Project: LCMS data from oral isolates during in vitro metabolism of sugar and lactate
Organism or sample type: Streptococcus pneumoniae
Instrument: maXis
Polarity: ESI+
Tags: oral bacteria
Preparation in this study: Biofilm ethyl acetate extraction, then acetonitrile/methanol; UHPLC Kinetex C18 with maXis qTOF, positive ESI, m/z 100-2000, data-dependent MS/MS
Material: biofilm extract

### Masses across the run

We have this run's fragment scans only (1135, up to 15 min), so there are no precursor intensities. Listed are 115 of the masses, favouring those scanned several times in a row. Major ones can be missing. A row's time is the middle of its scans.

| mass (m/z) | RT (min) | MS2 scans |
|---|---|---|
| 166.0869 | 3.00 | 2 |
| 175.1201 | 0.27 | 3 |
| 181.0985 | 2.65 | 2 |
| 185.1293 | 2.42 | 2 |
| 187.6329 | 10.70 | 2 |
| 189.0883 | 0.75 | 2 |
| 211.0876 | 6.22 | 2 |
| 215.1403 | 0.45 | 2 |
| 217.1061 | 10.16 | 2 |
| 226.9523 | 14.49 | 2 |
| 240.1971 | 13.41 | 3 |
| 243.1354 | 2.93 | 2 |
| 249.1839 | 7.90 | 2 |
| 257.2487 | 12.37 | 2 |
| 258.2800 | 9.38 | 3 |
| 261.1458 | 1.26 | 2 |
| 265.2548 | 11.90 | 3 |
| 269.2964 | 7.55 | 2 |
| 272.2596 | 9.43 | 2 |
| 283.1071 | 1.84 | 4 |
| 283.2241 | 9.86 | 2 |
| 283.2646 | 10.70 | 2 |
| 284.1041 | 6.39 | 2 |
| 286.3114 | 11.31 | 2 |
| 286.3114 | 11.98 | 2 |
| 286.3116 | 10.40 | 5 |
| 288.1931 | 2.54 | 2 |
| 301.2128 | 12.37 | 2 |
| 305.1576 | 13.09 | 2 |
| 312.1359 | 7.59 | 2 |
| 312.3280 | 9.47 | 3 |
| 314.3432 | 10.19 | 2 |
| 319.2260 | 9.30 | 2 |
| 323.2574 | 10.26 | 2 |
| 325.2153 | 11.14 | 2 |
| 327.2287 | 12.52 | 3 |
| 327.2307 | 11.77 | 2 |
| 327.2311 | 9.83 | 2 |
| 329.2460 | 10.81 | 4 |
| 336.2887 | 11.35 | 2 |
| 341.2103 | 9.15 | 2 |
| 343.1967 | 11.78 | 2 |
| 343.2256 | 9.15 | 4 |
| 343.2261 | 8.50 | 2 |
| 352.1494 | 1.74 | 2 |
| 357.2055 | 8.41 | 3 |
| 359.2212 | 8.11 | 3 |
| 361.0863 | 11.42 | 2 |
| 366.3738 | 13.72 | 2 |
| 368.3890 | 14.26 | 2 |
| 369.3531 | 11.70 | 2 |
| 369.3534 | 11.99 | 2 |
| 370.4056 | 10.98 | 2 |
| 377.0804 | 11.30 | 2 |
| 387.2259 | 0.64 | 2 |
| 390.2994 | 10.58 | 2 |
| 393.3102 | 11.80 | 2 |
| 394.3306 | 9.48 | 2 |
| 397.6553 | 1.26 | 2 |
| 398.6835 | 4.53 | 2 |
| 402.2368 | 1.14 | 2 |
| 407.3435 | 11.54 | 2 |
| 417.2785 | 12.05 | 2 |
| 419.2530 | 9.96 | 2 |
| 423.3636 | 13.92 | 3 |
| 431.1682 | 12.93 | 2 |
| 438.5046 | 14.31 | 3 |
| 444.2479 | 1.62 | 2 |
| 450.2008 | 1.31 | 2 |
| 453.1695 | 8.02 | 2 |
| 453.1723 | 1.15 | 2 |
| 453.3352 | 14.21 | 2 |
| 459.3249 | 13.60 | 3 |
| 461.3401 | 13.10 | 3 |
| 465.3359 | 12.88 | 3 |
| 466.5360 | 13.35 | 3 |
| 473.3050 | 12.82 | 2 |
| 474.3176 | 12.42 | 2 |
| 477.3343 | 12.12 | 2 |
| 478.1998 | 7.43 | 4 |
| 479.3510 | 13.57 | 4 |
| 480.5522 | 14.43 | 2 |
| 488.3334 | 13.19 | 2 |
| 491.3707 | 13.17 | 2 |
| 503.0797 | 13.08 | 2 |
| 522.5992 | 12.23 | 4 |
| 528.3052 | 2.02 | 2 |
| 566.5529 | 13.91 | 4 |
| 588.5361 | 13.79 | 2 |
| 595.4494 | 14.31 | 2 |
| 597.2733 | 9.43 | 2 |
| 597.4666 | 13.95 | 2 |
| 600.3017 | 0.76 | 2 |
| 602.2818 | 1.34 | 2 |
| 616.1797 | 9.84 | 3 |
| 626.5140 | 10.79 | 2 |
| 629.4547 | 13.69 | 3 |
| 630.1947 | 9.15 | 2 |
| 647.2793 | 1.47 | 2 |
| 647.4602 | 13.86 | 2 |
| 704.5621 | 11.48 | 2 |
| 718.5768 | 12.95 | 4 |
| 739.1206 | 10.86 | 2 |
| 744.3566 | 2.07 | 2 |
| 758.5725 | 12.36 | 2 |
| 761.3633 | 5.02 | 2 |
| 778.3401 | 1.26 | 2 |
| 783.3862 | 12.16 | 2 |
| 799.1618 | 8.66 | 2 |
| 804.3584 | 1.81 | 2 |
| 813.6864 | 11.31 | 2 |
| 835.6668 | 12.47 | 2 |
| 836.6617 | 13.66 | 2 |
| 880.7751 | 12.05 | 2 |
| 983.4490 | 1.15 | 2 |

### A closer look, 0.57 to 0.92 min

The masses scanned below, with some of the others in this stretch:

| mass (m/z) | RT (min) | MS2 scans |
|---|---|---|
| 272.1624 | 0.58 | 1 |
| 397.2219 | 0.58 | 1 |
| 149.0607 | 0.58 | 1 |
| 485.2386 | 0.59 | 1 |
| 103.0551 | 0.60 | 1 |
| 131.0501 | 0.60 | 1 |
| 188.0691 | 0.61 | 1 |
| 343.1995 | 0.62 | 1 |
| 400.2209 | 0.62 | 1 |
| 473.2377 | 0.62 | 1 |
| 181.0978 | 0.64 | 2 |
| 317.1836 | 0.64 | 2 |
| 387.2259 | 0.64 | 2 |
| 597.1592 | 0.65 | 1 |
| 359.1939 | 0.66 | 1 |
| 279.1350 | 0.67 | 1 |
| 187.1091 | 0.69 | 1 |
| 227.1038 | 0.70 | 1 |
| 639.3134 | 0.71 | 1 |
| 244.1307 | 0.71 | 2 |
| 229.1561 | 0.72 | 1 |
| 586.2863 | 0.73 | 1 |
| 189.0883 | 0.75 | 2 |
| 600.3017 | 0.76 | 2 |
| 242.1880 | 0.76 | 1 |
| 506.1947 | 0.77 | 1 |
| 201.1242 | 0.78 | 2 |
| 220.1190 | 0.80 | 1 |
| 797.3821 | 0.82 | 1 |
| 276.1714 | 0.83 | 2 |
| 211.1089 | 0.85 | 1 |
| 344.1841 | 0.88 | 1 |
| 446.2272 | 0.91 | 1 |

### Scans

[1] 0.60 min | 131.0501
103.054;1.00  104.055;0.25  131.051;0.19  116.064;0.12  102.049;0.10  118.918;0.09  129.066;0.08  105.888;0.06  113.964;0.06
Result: Tentative composition C9H7O+. This ion alone may not settle the call.
Peaks: m/z 103.054 C8H7+

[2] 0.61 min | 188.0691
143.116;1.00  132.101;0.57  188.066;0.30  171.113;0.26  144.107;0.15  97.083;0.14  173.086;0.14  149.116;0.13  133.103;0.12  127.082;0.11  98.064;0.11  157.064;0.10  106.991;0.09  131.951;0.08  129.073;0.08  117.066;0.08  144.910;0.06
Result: The ion is C9H11NNaO2+. This ion alone may not settle the call. Some main peaks are unassigned, so the spectrum may be mixed.

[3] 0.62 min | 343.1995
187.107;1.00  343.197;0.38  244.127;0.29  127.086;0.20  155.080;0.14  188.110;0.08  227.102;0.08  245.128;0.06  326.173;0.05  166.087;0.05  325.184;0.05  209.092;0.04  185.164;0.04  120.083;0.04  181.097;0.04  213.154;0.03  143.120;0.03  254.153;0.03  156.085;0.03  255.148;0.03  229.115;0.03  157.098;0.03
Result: Ion C15H27N4O5+, likely [M+H]+ of C15H26N4O5; structure open. Likely class: Polypeptides.
Peaks: m/z 127.086 C6H11N2O+; m/z 155.080 C7H11N2O2+; m/z 166.087 C9H12NO2+; m/z 187.107 C8H15N2O3+; m/z 227.102 C10H15N2O4+; m/z 244.127 C10H18N3O4+; m/z 325.184 C15H25N4O4+; m/z 326.173 C15H24N3O5+; m/z 343.197 C15H27N4O5+ precursor
Chance of each structure for C15H26N4O5 [M+H]+: 0.22 CC(NC(=O)C1CCCN1C(=O)CNC(=O)C(N)C(C)C)C(=O)O (in silico); 0.78 none of these

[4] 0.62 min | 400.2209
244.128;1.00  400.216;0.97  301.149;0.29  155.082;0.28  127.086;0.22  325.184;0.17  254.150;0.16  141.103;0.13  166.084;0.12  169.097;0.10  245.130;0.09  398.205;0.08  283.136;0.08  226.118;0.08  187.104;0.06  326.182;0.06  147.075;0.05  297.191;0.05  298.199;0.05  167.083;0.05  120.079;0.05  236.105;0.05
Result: Ion C17H30N5O6+, likely [M+H]+ of C17H29N5O6; structure open. Likely class: Polypeptides.
Peaks: m/z 120.079 C8H10N+; m/z 127.086 C6H11N2O+; m/z 141.103 C7H13N2O+; m/z 155.082 C7H11N2O2+; m/z 167.083 C13H11+; m/z 169.097 C8H13N2O2+; m/z 226.118 C10H16N3O3+; m/z 244.128 C10H18N3O4+; m/z 254.150 C12H20N3O3+; m/z 297.191 C14H25N4O3+; m/z 301.149 C12H21N4O5+; m/z 325.184 C15H25N4O4+; m/z 326.182 C14H24N5O4+; m/z 400.216 C17H30N5O6+ precursor
Chance of each structure for C17H29N5O6 [M+H]+: 0.23 CC(NC(=O)C1CCCN1C(=O)CNC(=O)C(N)C(C)C)C(=O)NCC(=O)O (in silico); 0.77 none of these

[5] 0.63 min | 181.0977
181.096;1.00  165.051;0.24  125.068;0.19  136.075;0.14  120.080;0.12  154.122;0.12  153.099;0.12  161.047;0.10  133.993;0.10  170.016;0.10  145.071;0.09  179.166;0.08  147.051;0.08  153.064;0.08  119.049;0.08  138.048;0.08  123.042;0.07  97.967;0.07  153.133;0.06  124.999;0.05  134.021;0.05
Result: Tentative composition C9H13N2O2+. This scan alone may not settle the call.

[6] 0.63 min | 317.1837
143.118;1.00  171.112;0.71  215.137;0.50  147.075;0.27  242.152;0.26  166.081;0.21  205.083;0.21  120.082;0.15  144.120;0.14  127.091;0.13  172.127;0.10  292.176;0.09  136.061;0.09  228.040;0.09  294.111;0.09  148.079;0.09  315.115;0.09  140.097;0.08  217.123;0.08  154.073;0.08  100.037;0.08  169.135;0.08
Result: Mass differences fit C2H5NO2 to 242.152.

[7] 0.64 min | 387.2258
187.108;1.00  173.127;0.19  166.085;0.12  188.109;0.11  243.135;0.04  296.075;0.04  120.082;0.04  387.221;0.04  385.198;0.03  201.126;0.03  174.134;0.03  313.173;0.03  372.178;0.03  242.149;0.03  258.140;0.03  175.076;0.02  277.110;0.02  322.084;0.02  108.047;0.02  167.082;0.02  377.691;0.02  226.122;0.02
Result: Ion C17H31N4O6+, likely [M+H]+ of C17H30N4O6; structure open.
Peaks: m/z 173.127 C8H17N2O2+; m/z 187.108 C8H15N2O3+; m/z 387.221 C17H31N4O6+ precursor
Chance of each structure for C17H30N4O6 [M+H]+: 0.08 CC(C)C(NC(=O)C(N)C(C)O)C(=O)N1CCCC1C(=O)N(C)CC(=O)O; 0.05 CCC(C)C(NC(=O)C(N)CO)C(=O)N1CCCC1C(=O)NC(C)C(=O)O (in silico); 0.05 CC(C)CC(NC(=O)C(N)CO)C(=O)N1CCCC1C(=O)NC(C)C(=O)O (in silico); 0.04 CC(NC(=O)C1CCCN1C(=O)C(NC(=O)C(N)C(C)O)C(C)C)C(=O)O (in silico); 0.78 none of these

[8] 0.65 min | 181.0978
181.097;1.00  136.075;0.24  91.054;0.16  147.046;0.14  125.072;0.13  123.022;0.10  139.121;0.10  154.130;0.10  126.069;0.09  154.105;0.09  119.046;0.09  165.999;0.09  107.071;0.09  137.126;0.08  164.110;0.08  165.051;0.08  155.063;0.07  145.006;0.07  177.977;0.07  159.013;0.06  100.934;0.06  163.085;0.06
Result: Tentative composition C9H13N2O2+. May be an in-source fragment.

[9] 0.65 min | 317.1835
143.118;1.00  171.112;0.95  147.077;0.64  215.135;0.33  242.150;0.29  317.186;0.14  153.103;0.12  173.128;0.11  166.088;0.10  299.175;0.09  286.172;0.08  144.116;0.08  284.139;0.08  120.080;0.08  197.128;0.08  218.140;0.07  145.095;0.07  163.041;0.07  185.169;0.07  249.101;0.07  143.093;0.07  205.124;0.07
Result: Mass differences fit C2H5NO2 to 242.150. Tentative formulas, best first: C13H25N4O5+, score 0.13.

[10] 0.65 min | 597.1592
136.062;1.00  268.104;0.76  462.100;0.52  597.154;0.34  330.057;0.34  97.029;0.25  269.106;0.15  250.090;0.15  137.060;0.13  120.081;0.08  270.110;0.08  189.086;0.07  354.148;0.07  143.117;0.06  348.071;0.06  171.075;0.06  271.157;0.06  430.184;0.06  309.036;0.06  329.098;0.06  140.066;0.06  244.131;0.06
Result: Ion C20H26N10O10P+, likely [M+H]+ of C20H25N10O10P; structure open. Likely class: Purine nucleotides.
Peaks: m/z 97.029 C5H5O2+; m/z 120.081 C8H10N+; m/z 143.117 C7H15N2O+; m/z 597.154 C20H26N10O10P+ precursor
Chance of each structure for C20H25N10O10P [M+H]+: 0.46 Nc1ncnc2c1ncn2C1OC(COP(=O)(O)OC2C(CO)OC(n3cnc4c(N)ncnc43)C2O)C(O)C1O; 0.18 Nc1ncnc2c1ncn2C1OC(COP(=O)(O)OC2C(O)C(CO)OC2n2cnc3c(N)ncnc32)C(O)C1O; 0.03 Nc1ncnc2c1ncn2C1OC(COP(=O)(O)OCC2OC(n3cnc4c(N)ncnc43)C(O)C2O)C(O)C1O; 0.03 Nc1ncnc2c1ncn2C1OC(CO)C(OP(=O)(O)OC2C(CO)OC(n3cnc4c(N)ncnc43)C2O)C1O; 0.30 none of these

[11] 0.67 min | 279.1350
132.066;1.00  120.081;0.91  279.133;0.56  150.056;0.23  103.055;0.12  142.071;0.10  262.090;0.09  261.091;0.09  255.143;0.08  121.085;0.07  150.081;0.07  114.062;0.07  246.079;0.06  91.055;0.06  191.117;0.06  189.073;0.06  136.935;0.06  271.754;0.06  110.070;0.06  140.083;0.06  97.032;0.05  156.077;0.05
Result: Tentatively NC(Cc1ccccc1)C(=O)N1CC(O)CC1C(=O)O or a related isomer (C14H18N2O4, [M+H]+).
Peaks: m/z 91.055 C7H7+; m/z 103.055 C8H7+; m/z 120.081 C8H10N+; m/z 132.066 C5H10NO3+; m/z 150.056 C8H8NO2+; m/z 191.117 C11H15N2O+; m/z 279.133 C14H19N2O4+ precursor

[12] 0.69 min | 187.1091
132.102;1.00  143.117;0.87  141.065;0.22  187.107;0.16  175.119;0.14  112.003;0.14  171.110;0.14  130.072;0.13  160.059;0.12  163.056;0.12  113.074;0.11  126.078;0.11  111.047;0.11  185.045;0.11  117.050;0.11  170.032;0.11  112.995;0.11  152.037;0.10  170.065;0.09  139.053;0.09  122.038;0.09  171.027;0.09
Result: Tentative composition C8H15N2O3+. This ion alone may not settle the call.
Peaks: m/z 132.102 C6H14NO2+; m/z 141.065 C6H9N2O2+; m/z 143.117 C7H15N2O+; m/z 187.107 C8H15N2O3+ precursor

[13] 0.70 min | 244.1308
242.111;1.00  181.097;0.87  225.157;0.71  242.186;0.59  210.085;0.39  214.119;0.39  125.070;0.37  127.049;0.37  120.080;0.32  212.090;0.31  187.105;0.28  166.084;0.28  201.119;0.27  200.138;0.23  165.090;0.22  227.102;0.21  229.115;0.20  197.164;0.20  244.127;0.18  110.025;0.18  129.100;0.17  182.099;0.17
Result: The ion is C10H18N3O4+. This ion alone may not settle the call.

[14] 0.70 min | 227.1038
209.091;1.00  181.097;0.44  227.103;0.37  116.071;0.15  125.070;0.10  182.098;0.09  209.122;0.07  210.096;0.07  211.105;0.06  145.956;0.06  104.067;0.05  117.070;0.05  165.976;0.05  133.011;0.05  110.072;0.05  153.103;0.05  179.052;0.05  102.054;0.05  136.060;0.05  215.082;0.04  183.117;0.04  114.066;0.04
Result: The ion is C10H15N2O4+. Likely class: Carboxylic acids and derivatives.
Peaks: m/z 102.054 C4H8NO2+; m/z 116.071 C5H10NO2+; m/z 117.070 C9H9+; m/z 125.070 C6H9N2O+; m/z 136.060 C4H10NO4+; m/z 153.103 C8H13N2O+; m/z 181.097 C9H13N2O2+; m/z 209.091 C10H13N2O3+; m/z 227.103 C10H15N2O4+ precursor

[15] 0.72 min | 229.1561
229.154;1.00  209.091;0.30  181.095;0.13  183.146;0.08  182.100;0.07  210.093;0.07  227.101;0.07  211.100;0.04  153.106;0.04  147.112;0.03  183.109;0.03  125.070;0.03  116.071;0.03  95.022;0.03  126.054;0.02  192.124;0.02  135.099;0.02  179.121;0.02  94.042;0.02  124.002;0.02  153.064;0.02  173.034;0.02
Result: Tentative composition C11H21N2O3+. This spectrum alone may not be enough to confirm it.

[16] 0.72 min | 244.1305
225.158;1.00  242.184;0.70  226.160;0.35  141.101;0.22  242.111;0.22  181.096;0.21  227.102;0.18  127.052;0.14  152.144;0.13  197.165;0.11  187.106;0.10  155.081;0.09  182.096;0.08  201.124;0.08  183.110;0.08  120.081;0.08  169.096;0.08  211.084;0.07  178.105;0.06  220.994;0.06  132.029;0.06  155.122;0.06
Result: Tentative composition C10H18N3O4+. This ion alone may not settle the call. Some main peaks are unassigned, so the spectrum may be mixed.

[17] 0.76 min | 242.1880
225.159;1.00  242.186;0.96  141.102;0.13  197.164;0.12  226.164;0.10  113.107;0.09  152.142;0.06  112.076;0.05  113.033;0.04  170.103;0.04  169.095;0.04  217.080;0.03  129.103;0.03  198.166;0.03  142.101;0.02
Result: The ion is C12H24N3O2+.
Peaks: m/z 112.076 C6H10NO+; m/z 113.033 C4H5N2O2+; m/z 113.107 C6H13N2+; m/z 141.102 C7H13N2O+; m/z 152.142 C10H18N+; m/z 197.164 C11H21N2O+; m/z 225.159 C12H21N2O2+; m/z 242.186 C12H24N3O2+ precursor

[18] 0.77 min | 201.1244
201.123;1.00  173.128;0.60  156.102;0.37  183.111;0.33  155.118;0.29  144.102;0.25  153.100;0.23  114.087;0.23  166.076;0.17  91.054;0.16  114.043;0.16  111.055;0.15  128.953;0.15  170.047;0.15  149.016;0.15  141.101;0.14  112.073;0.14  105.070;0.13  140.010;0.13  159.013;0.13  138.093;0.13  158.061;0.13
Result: Tentative composition C9H17N2O3+.
Peaks: m/z 91.054 C7H7+; m/z 105.070 C8H9+; m/z 111.055 C5H7N2O+; m/z 138.093 C8H12NO+; m/z 141.101 C7H13N2O+; m/z 144.102 C7H14NO2+; m/z 155.118 C8H15N2O+; m/z 156.102 C8H14NO2+; m/z 173.128 C8H17N2O2+; m/z 183.111 C9H15N2O2+; m/z 201.123 C9H17N2O3+ precursor
Chance of each structure for C9H16N2O3 [M+H]+: 0.13 CC(C)CC1N=C(O)C(CO)N=C1O; 0.87 none of these

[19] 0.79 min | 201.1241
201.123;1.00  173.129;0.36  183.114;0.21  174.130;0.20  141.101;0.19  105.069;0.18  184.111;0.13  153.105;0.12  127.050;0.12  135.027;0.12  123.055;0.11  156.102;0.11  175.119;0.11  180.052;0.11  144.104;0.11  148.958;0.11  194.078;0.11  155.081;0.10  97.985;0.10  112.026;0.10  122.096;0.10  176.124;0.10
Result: Tentative composition C9H17N2O3+. This scan alone may not settle the call.

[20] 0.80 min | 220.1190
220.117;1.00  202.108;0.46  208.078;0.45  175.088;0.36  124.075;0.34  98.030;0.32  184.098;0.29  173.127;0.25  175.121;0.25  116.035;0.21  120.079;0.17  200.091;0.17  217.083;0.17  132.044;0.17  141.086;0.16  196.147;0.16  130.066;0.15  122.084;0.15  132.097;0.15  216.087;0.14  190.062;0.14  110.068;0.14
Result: Tentative composition C9H18NO5+. Some main peaks are unassigned, so the spectrum may be mixed.

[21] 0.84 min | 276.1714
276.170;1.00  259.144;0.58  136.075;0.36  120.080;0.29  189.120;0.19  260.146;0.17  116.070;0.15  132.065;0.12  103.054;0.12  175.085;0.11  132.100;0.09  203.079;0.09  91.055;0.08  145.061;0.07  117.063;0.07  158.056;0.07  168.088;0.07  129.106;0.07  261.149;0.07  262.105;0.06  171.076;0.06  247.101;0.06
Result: Tentative composition C15H22N3O2+.
Peaks: m/z 91.055 C7H7+; m/z 103.054 C8H7+; m/z 116.070 C5H10NO2+; m/z 120.080 C8H10N+; m/z 136.075 C8H10NO+; m/z 175.085 C10H11N2O+; m/z 203.079 C11H11N2O2+; m/z 259.144 C15H19N2O2+; m/z 276.170 C15H22N3O2+ precursor

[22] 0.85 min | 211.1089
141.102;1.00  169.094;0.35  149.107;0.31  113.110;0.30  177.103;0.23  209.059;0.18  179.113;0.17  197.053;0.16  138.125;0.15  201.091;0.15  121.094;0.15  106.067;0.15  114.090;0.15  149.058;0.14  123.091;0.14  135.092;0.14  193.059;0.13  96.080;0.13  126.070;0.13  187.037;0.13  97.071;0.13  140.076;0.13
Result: Tentative composition C10H15N2O3+. Some main peaks are unassigned, so the spectrum may be mixed.

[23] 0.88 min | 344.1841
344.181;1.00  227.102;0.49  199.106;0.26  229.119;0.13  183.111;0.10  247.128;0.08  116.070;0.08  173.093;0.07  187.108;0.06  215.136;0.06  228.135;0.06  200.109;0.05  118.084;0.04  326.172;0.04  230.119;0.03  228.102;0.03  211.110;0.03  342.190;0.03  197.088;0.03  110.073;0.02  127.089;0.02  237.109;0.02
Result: Small ions: 116.070 C5H10NO2+. Tentative formulas, best first: C15H26N3O6+, score 0.39.

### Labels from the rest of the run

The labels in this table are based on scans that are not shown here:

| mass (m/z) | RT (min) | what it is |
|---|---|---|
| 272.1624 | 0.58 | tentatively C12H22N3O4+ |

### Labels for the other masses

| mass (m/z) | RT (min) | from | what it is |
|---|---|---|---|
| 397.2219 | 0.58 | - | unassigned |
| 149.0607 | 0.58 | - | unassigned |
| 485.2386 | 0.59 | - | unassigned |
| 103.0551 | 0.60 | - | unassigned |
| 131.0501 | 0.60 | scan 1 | tentatively C9H7O+ |
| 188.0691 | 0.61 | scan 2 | probably C9H11NNaO2+ (the spectrum may be mixed) |
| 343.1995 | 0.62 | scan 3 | probably C15H26N4O5 [M+H]+ |
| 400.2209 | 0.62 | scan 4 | probably C17H29N5O6 [M+H]+ |
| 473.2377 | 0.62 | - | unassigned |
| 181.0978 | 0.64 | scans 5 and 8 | tentatively C9H13N2O2+ |
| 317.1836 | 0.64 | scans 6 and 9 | unassigned |
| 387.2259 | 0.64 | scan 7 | probably C17H30N4O6 [M+H]+ |
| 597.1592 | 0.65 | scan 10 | probably C20H25N10O10P [M+H]+ |
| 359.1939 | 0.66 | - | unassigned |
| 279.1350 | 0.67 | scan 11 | tentatively NC(Cc1ccccc1)C(=O)N1CC(O)CC1C(=O)O or an isomer, C14H18N2O4 [M+H]+ |
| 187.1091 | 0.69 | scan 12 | tentatively C8H15N2O3+ |
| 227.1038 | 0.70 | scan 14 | C10H15N2O4+ |
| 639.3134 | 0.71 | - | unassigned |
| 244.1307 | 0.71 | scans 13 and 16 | probably C10H18N3O4+ |
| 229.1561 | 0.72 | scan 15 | tentatively C11H21N2O3+ |
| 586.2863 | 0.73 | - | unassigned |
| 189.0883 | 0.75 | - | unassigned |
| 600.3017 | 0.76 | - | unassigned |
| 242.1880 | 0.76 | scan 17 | C12H24N3O2+ |
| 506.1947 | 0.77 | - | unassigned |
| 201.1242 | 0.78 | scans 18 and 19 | tentatively C9H17N2O3+ |
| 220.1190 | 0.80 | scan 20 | tentatively C9H18NO5+ (the spectrum may be mixed) |
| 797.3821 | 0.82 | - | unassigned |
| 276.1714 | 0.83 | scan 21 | tentatively C15H22N3O2+ |
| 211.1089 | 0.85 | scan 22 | tentatively C10H15N2O3+ (the spectrum may be mixed) |
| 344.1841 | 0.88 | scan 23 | unassigned |
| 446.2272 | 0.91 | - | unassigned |